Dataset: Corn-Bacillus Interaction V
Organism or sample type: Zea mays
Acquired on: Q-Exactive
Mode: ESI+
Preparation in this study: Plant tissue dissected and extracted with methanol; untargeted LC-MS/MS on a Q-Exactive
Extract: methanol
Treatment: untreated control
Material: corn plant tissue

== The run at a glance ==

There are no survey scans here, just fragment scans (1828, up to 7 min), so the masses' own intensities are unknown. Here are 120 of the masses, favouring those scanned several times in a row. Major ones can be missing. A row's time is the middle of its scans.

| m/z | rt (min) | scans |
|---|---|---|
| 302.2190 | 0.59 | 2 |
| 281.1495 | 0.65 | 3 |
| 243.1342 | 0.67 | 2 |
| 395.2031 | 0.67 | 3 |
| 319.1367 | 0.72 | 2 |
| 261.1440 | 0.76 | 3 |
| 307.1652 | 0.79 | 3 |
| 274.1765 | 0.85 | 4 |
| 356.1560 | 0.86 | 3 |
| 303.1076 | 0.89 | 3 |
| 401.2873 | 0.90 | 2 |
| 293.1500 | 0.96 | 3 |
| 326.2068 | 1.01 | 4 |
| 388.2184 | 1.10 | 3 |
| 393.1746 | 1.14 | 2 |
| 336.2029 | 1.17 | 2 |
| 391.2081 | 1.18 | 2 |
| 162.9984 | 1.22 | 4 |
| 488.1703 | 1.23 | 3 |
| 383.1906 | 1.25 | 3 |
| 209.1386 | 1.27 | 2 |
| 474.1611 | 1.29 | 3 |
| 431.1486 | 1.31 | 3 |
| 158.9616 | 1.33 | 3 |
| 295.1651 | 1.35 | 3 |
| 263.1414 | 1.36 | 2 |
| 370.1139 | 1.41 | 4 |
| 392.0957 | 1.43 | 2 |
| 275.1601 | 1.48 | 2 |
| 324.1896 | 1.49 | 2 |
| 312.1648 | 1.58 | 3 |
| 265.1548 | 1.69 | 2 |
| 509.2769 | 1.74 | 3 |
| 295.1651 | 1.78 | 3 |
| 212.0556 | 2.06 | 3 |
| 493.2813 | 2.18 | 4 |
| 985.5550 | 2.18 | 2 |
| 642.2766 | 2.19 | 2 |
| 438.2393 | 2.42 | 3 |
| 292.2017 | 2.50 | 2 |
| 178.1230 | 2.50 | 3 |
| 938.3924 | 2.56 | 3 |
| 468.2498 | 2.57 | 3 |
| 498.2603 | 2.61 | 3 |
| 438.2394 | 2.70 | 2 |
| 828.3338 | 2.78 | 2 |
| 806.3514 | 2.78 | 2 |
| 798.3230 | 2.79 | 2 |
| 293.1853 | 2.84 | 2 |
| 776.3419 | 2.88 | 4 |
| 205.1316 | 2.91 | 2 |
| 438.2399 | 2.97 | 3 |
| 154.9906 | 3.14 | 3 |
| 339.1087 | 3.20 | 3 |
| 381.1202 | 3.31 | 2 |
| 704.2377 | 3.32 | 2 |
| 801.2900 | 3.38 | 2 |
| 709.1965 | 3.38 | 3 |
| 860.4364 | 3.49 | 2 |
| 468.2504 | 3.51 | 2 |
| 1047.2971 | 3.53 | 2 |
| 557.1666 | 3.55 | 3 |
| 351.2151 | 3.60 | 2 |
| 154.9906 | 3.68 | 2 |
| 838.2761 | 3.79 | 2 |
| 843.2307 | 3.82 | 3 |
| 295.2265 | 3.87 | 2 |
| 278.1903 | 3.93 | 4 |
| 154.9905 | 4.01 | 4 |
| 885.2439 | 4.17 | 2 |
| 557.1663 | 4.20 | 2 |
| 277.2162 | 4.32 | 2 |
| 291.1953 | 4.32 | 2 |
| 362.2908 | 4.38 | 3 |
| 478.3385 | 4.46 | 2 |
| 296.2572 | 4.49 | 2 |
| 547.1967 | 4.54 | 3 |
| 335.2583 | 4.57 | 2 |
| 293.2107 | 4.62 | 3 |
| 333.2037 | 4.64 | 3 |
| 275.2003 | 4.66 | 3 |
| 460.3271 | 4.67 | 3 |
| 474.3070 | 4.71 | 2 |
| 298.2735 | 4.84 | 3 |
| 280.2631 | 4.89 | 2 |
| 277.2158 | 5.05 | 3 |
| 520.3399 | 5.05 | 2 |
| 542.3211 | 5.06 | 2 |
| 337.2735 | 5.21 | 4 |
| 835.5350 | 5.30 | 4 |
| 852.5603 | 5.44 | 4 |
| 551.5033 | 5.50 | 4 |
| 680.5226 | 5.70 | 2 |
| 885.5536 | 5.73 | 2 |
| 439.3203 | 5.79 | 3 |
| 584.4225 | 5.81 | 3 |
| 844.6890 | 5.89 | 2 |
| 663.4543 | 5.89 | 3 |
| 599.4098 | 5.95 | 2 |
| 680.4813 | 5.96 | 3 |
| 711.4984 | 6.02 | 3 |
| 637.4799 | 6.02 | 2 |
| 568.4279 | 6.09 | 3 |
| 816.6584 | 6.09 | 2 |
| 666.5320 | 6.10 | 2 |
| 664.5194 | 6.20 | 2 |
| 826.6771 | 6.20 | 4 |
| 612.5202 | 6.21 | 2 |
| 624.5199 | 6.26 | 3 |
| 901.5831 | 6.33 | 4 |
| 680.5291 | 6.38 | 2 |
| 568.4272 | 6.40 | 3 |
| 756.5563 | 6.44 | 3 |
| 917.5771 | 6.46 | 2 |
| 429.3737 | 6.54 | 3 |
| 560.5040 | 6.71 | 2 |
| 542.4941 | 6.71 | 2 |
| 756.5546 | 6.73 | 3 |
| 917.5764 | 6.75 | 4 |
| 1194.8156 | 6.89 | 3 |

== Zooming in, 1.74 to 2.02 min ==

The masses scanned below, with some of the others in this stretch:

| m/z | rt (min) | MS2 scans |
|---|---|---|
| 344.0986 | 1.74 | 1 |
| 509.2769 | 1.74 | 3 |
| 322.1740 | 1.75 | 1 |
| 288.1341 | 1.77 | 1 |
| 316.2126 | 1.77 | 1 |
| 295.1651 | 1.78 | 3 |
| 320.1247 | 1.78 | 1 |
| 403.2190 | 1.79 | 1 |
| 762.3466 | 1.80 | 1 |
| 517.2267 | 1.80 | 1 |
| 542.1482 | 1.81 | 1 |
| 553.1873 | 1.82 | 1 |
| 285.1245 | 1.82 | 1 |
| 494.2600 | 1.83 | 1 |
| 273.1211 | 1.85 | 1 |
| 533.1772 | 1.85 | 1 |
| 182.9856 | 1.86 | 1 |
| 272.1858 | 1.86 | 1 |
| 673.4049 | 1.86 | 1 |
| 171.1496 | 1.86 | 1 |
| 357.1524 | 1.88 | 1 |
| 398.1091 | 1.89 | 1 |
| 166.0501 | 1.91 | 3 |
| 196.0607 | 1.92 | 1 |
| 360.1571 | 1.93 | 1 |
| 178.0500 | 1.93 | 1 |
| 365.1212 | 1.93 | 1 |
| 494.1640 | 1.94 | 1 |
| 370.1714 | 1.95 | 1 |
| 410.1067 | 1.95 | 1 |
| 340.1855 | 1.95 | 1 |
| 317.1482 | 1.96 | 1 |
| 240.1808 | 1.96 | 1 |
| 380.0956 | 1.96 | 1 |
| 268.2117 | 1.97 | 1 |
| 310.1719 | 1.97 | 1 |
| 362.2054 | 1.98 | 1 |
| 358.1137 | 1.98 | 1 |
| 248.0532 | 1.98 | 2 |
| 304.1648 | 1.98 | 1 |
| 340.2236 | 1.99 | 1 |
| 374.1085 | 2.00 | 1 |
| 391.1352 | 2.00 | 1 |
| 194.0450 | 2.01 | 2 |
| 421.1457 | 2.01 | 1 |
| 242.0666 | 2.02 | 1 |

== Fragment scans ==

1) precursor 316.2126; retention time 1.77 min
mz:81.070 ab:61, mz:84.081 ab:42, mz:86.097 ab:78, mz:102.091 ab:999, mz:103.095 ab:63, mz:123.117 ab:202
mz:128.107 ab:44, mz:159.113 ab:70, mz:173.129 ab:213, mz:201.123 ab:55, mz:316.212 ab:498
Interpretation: Tentatively COC(=O)CCC(=O)OCCN1C(C)(C)CC(O)CC1(C)C (C16H29NO5, [M+H]+). A better scan would help confirm this. Confidence 0.53.
Chance of each structure for C16H29NO5 [M+H]+:
- COC(=O)CCC(=O)OCCN1C(C)(C)CC(O)CC1(C)C, p=0.53
- C=C(CC(=O)OC)OOCCN1C(C)(C)CC(O)CC1(C)C, p=0.08
- something else, p=0.39
Annotated peaks:
- 81.070: C6H9+
- 84.081: C5H10N+
- 86.097: C5H12N+
- 102.091: C5H12NO+
- 123.117: C9H15+
- 128.107: C7H14NO+
- 316.212: precursor

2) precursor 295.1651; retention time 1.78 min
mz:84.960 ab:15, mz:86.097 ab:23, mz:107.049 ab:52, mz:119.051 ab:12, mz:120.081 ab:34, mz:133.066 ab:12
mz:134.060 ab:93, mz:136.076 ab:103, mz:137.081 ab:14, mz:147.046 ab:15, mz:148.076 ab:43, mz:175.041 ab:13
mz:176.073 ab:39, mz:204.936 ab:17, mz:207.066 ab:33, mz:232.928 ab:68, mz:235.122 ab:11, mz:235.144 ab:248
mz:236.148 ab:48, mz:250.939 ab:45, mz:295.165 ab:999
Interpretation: Likely formula C15H22N2O4 ([M+H]+, ion C15H23N2O4+). Confidence 0.73.
Chance of each structure for C15H22N2O4 [M+H]+:
- 2-(6-aminohexanoylamino)-3-(4-hydroxyphenyl)propanoic acid, NCCCCCC(=O)NC(Cc1ccc(O)cc1)C(=O)O, p=0.07
- H-Tyr-Leu-OH, CC(C)CC(NC(=O)C(N)Cc1ccc(O)cc1)C(=O)O, p=0.03
- something else, p=0.90
Annotated peaks:
- 86.097: C5H12N+
- 107.049: C7H7O+
- 120.081: C8H10N+
- 134.060: C8H8NO+
- 136.076: C8H10NO+
- 148.076: C9H10NO+
- 207.066: C11H11O4+ loss of C4H12N2
- 235.144: C13H19N2O2+ loss of C2H4O2
- 295.165: precursor

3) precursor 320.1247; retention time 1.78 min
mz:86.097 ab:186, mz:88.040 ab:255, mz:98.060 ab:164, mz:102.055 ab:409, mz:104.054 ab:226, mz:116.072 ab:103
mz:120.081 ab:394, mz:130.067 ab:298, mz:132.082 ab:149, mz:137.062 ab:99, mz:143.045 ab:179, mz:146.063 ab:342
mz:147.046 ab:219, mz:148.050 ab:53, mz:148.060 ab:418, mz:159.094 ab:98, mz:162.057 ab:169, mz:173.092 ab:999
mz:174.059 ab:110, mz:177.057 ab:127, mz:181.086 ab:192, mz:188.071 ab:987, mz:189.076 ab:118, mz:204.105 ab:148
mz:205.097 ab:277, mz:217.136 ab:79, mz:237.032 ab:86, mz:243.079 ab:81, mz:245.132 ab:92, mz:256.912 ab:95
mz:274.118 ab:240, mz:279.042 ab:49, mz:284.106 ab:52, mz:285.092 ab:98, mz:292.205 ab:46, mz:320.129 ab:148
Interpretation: Tentatively aspartyltryptophan, NC(CC(=O)O)C(=O)NC(Cc1c[nH]c2ccccc12)C(=O)O or a related isomer (C15H17N3O5, [M+H]+). Confidence 0.50.
Chance of each structure for C15H17N3O5 [M+H]+:
- aspartyltryptophan, NC(CC(=O)O)C(=O)NC(Cc1c[nH]c2ccccc12)C(=O)O, p=0.28
- NC(=O)CC(NC(Cc1c[nH]c2ccccc12)C(=O)O)C(=O)O, p=0.03
- something else, p=0.69
Annotated peaks:
- 86.097: C5H12N+
- 88.040: C3H6NO2+
- 98.060: C5H8NO+
- 102.055: C4H8NO2+
- 120.081: C8H10N+
- 143.045: C5H7N2O3+
- 148.060: C5H10NO4+
- 173.092: C7H13N2O3+
- 177.057: C13H7N+•
- 181.086: C10H13O3+
- 188.071: C11H10NO2+
- 205.097: C11H13N2O2+
- 274.118: C14H16N3O3+ loss of CH2O2

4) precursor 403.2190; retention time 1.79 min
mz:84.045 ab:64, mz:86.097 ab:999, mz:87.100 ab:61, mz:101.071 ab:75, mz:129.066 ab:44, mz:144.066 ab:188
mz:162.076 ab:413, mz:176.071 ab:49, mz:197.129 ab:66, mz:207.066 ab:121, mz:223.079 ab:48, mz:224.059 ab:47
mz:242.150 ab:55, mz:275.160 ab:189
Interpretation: Likely formula C17H30N4O7 ([M+H]+, ion C17H31N4O7+). Confidence 0.99.
Annotated peaks:
- 84.045: C4H6NO+
- 86.097: C5H12N+
- 101.071: C4H9N2O+
- 129.066: C5H9N2O2+
- 144.066: C6H10NO3+
- 162.076: C6H12NO4+
- 176.071: C10H10NO2+
- 197.129: C10H17N2O2+
- 242.150: C11H20N3O3+
- 275.160: C12H23N2O5+

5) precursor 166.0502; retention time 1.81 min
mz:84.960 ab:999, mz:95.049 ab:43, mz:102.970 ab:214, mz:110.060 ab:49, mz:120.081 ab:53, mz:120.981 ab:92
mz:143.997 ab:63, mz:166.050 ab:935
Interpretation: Likely calcium adduct ion: CaC2H12N3O3+. Confidence 0.59.

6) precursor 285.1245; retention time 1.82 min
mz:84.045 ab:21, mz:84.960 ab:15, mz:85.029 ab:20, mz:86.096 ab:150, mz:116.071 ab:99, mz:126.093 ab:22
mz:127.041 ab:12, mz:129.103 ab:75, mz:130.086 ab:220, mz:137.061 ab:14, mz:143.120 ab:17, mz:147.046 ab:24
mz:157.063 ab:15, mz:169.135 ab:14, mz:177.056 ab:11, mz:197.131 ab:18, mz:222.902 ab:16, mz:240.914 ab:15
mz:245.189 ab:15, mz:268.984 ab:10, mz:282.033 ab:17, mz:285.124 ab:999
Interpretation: Likely formula C11H22N2O3S ([M+Na]+, ion C11H22N2NaO3S+). Another ion of the same compound would help confirm this. Confidence 0.92.
Annotated peaks:
- 84.045: C4H6NO+
- 85.029: C4H5O2+
- 86.096: C5H12N+
- 116.071: C5H10NO2+
- 129.103: C6H13N2O+
- 130.086: C6H12NO2+
- 137.061: C8H9O2+
- 285.124: precursor

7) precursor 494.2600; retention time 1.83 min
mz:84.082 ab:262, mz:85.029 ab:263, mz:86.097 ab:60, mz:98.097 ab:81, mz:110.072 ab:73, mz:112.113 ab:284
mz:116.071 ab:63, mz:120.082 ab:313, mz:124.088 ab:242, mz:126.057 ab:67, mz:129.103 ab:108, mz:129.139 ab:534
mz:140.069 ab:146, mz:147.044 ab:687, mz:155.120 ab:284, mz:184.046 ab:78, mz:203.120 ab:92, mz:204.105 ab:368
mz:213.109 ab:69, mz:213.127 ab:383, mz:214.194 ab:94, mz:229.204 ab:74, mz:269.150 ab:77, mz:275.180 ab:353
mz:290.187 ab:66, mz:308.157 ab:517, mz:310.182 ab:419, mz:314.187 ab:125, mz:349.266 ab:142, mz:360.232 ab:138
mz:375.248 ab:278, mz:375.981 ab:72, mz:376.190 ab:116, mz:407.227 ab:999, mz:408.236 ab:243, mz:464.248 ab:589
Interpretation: Mass differences fit CH2O to 464.248. By mass alone: 129.139 C7H17N2+, 129.103 C6H13N2O+, 116.071 C5H10NO2+, 98.097 C6H12N+, 86.097 C5H12N+, 85.029 C4H5O2+, 84.082 C5H10N+. Often a marker: 84.082 (lysine or pipecolate immonium); isomers are possible. No formula scored well. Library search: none.

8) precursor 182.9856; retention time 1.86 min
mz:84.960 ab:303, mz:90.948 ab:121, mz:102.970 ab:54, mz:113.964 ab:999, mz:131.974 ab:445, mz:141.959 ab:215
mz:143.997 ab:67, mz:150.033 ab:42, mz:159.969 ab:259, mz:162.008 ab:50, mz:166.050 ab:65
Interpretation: Reads as inorganic or metal-containing ion. Confidence 0.80.

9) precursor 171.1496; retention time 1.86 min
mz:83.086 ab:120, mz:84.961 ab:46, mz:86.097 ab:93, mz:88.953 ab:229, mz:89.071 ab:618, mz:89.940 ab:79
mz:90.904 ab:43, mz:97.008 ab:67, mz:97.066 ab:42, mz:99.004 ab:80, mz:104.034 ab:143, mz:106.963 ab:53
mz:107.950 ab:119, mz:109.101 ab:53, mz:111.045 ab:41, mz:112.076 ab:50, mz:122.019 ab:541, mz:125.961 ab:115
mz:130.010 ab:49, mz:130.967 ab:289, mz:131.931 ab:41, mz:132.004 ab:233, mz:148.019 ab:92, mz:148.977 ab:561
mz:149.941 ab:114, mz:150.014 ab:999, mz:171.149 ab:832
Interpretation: Tentative composition C9H19N2O+. The call may need more than this one scan. Much of the strong signal is not assigned to this ion.

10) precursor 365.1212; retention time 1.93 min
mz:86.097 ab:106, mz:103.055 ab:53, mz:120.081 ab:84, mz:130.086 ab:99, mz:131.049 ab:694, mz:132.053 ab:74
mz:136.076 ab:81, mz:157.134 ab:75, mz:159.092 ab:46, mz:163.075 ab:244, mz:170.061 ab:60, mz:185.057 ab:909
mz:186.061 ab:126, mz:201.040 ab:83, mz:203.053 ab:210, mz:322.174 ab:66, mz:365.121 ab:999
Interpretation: Mass differences fit C6H12O6 to 185.057. By mass alone: 120.081 C8H10N+, 86.097 C5H12N+. No formula scored well. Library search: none.

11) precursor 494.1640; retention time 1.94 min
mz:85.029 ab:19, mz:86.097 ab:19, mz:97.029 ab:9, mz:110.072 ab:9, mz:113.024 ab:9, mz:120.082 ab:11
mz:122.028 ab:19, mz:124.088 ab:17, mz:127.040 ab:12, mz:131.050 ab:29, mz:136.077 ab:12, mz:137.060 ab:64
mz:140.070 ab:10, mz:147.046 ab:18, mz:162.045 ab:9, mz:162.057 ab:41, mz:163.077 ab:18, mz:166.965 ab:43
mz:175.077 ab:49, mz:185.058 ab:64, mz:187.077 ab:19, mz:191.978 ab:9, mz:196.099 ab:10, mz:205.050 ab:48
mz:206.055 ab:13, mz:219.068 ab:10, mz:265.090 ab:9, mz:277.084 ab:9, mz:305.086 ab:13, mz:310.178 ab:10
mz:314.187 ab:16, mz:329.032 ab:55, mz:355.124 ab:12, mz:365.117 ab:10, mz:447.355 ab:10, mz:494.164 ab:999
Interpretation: By mass alone: 120.082 C8H10N+, 113.024 C5H5O3+, 97.029 C5H5O2+, 86.097 C5H12N+, 85.029 C4H5O2+. Often a marker: 120.082 (phenylalanine immonium), 86.097 (leucine or isoleucine immonium); isomers are possible. No formula scored well. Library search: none.

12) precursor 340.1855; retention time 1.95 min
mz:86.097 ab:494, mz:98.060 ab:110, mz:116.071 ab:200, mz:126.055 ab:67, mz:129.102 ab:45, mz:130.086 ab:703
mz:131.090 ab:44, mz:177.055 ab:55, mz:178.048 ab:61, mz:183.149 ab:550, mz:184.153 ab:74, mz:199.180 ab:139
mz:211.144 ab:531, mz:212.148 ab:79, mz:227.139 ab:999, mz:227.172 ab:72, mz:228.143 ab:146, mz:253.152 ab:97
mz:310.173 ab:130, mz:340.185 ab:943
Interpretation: By mass alone: 126.055 C6H8NO2+, 116.071 C5H10NO2+, 86.097 C5H12N+. Often a marker: 86.097 (leucine or isoleucine immonium); isomers are possible. No formula scored well. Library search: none.

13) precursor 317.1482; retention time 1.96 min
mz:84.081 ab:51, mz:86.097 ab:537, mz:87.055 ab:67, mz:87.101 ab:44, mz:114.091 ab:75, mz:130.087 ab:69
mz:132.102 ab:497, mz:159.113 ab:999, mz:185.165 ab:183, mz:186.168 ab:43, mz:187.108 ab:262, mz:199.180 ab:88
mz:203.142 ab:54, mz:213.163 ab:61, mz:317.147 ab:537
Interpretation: Likely formula C15H22N2O4 ([M+Na]+, ion C15H22N2NaO4+). Another ion of the same compound would help confirm this. Confidence 0.89.
Annotated peaks:
- 84.081: C5H10N+
- 86.097: C5H12N+
- 87.055: C3H7N2O+
- 114.091: C6H12NO+
- 130.087: C6H12NO2+
- 132.102: C6H14NO2+
- 159.113: C7H15N2O2+
- 187.108: C8H15N2O3+
- 203.142: C14H19O+
- 317.147: precursor

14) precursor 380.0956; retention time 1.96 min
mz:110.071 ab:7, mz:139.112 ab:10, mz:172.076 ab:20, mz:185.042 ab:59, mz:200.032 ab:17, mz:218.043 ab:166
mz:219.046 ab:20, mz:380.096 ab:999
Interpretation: Tentatively HMBOA + O-Hex, COc1ccc2c(c1)OC(OC1OC(CO)C(O)C(O)C1O)C(=O)N2 or a related isomer (C15H19NO9, [M+Na]+). Confidence 0.68.
Annotated peaks:
- 139.112: C9H15O+
- 172.076: C11H10NO+
- 185.042: C6H10NaO5+
- 200.032: C9H7NNaO3+
- 218.043: C9H9NNaO4+
- 380.096: precursor

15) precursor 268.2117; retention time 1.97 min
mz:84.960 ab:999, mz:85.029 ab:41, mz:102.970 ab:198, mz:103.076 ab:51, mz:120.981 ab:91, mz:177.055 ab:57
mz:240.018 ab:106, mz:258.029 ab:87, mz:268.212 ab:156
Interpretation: Tentative composition C12H30NO5+. A better scan would help confirm this. Much of the strong signal is not assigned to this ion.

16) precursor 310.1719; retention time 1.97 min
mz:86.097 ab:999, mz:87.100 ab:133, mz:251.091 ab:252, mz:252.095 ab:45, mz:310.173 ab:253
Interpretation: Likely formula C13H25N3O4 ([M+Na]+, ion C13H25N3NaO4+). Another ion of the same compound would help confirm this. Confidence 0.78.
Annotated peaks:
- 86.097: C5H12N+
- 310.173: precursor

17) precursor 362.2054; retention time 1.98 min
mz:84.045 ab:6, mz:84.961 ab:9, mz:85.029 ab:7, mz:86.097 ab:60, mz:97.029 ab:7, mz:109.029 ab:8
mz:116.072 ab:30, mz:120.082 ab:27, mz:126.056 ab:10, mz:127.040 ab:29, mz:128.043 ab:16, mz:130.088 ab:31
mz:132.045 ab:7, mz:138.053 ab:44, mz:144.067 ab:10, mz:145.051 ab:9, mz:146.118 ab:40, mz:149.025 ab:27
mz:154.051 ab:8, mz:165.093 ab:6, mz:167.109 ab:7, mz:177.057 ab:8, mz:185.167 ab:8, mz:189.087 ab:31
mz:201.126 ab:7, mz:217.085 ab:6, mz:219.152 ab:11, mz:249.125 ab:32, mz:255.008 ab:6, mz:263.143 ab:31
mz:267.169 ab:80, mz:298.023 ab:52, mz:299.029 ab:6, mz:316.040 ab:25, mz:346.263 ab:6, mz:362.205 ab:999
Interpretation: Tentative composition C17H29N3NaO4+. Confidence 0.59.
Annotated peaks:
- 84.045: C4H6NO+
- 85.029: C4H5O2+
- 86.097: C5H12N+
- 97.029: C5H5O2+
- 109.029: C6H5O2+
- 132.045: C8H6NO+
- 138.053: C5H9NNaO2+
- 145.051: C6H9O4+
- 146.118: C7H16NO2+
- 177.057: C13H7N+•
- 189.087: C7H13N2O4+
- 201.126: C14H17O+
- 217.085: C11H14NaO3+
- 267.169: C12H24N2NaO3+ loss of C5H5NO
- 362.205: precursor

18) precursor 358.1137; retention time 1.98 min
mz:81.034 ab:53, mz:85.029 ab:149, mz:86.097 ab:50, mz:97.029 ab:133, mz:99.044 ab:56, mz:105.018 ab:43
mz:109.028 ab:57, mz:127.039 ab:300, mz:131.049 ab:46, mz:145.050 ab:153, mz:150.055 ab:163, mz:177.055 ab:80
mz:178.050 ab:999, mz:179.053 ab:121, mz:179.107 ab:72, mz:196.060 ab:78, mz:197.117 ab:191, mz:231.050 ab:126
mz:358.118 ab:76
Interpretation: Elutes with scan 14, and the two masses fit one molecule, C15H19NO9, as [M+Na]+ there and [M+H]+ here. So this ion is probably C15H20NO9+.
Annotated peaks:
- 81.034: C5H5O+
- 85.029: C4H5O2+
- 86.097: C5H12N+
- 97.029: C5H5O2+
- 99.044: C5H7O2+
- 105.018: C3H5O4+
- 109.028: C6H5O2+
- 127.039: C6H7O3+
- 131.049: C9H7O+
- 145.050: C6H9O4+
- 150.055: C8H8NO2+
- 177.055: C10H9O3+
- 178.050: C9H8NO3+
- 179.107: C11H15O2+
- 196.060: C9H10NO4+
- 197.117: C11H17O3+
- 231.050: C9H11O7+

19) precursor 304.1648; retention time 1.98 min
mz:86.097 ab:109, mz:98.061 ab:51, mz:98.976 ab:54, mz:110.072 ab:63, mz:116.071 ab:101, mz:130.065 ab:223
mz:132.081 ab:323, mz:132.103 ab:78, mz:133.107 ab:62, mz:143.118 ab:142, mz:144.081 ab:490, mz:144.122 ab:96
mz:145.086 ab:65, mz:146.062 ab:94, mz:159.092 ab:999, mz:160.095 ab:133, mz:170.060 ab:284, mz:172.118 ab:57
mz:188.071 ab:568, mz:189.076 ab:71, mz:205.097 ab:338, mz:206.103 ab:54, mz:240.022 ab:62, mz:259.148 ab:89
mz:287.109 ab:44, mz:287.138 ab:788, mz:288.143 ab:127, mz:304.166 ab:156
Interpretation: Tentatively tryptophylvaline, CC(C)C(NC(=O)C(N)Cc1c[nH]c2ccccc12)C(=O)O or a related isomer (C16H21N3O3, [M+H]+). Confidence 0.55.
Annotated peaks:
- 86.097: C5H12N+
- 98.061: C5H8NO+
- 116.071: C5H10NO2+
- 130.065: C9H8N+
- 132.081: C9H10N+
- 143.118: C7H15N2O+
- 144.081: C10H10N+
- 159.092: C10H11N2+
- 170.060: C11H8NO+
- 188.071: C11H10NO2+
- 205.097: C11H13N2O2+ loss of C5H9NO
- 287.138: C16H19N2O3+ loss of NH3
- 304.166: precursor

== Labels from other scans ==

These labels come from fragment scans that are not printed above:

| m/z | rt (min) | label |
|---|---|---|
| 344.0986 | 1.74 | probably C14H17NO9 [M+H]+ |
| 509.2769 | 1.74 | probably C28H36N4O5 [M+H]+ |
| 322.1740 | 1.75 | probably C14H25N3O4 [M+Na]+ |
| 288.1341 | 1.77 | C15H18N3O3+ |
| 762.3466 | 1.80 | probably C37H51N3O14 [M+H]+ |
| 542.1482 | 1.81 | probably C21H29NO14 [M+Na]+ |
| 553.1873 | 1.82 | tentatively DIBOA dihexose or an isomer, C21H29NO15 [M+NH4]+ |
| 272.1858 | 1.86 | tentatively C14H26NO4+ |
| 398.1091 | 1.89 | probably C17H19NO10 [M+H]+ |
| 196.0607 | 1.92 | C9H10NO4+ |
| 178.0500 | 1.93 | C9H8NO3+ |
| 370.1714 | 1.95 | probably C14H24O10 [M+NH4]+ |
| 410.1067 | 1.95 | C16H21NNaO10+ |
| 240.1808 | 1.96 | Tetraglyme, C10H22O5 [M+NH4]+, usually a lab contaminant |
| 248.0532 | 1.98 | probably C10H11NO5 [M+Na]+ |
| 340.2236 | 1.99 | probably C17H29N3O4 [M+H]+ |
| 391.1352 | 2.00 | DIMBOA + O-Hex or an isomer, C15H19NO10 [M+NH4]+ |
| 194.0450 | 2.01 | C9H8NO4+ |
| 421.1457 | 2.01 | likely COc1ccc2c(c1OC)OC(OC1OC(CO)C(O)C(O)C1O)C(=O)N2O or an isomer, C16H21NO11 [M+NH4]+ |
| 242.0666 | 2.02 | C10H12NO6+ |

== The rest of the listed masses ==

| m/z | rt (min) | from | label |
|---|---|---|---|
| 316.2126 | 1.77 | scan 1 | tentatively COC(=O)CCC(=O)OCCN1C(C)(C)CC(O)CC1(C)C, C16H29NO5 [M+H]+, usually a lab contaminant |
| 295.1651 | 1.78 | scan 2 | probably C15H22N2O4 [M+H]+ |
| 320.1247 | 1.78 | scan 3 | tentatively aspartyltryptophan or an isomer, C15H17N3O5 [M+H]+ |
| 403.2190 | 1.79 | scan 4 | probably C17H30N4O7 [M+H]+ |
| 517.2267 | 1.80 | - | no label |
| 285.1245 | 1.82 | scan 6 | probably C11H22N2O3S [M+Na]+ |
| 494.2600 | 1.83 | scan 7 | no label |
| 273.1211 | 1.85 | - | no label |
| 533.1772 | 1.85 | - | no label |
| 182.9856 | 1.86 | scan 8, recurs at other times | probably an inorganic or metal-containing ion (perhaps background, or a peak's tail) |
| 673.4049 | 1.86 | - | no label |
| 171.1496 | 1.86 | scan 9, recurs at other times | tentatively C9H19N2O+ (the spectrum may be mixed) (perhaps background, or a peak's tail) |
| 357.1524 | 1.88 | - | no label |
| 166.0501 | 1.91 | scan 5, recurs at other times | probably a calcium adduct ion (perhaps background, or a peak's tail) |
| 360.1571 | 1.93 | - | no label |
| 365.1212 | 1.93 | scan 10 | no label |
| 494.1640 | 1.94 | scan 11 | no label |
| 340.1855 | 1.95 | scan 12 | no label |
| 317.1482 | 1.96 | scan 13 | probably C15H22N2O4 [M+Na]+ |
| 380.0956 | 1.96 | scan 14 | tentatively HMBOA + O-Hex or an isomer, C15H19NO9 [M+Na]+ |
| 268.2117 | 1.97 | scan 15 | tentatively C12H30NO5+ (the spectrum may be mixed) |
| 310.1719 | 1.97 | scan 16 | probably C13H25N3O4 [M+Na]+ |
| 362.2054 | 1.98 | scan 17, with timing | probably [M+Na]+ of the molecule that gives 340.2236 (C17H29N3O4) |
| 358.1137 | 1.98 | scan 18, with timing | probably [M+H]+ of the molecule that gives 380.0956 (tentatively HMBOA + O-Hex or an isomer) |
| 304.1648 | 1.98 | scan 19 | tentatively tryptophylvaline or an isomer, C16H21N3O3 [M+H]+ |
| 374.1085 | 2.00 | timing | probably [M+H]+ of the molecule that gives 391.1352 (DIMBOA + O-Hex or an isomer) |

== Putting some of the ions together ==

- At 1.96 min, 2 masses probably come from one molecule, tentatively HMBOA + O-Hex or an isomer (C15H19NO9): 380.0956 [M+Na]+ and 358.1137 [M+H]+.
- At 1.99 min, 2 masses probably come from one molecule, C17H29N3O4: 340.2236 [M+H]+ and 362.2054 [M+Na]+.
- At 2.00 min, 2 masses probably come from one molecule, DIMBOA + O-Hex or an isomer (C15H19NO10): 391.1352 [M+NH4]+ and 374.1085 [M+H]+.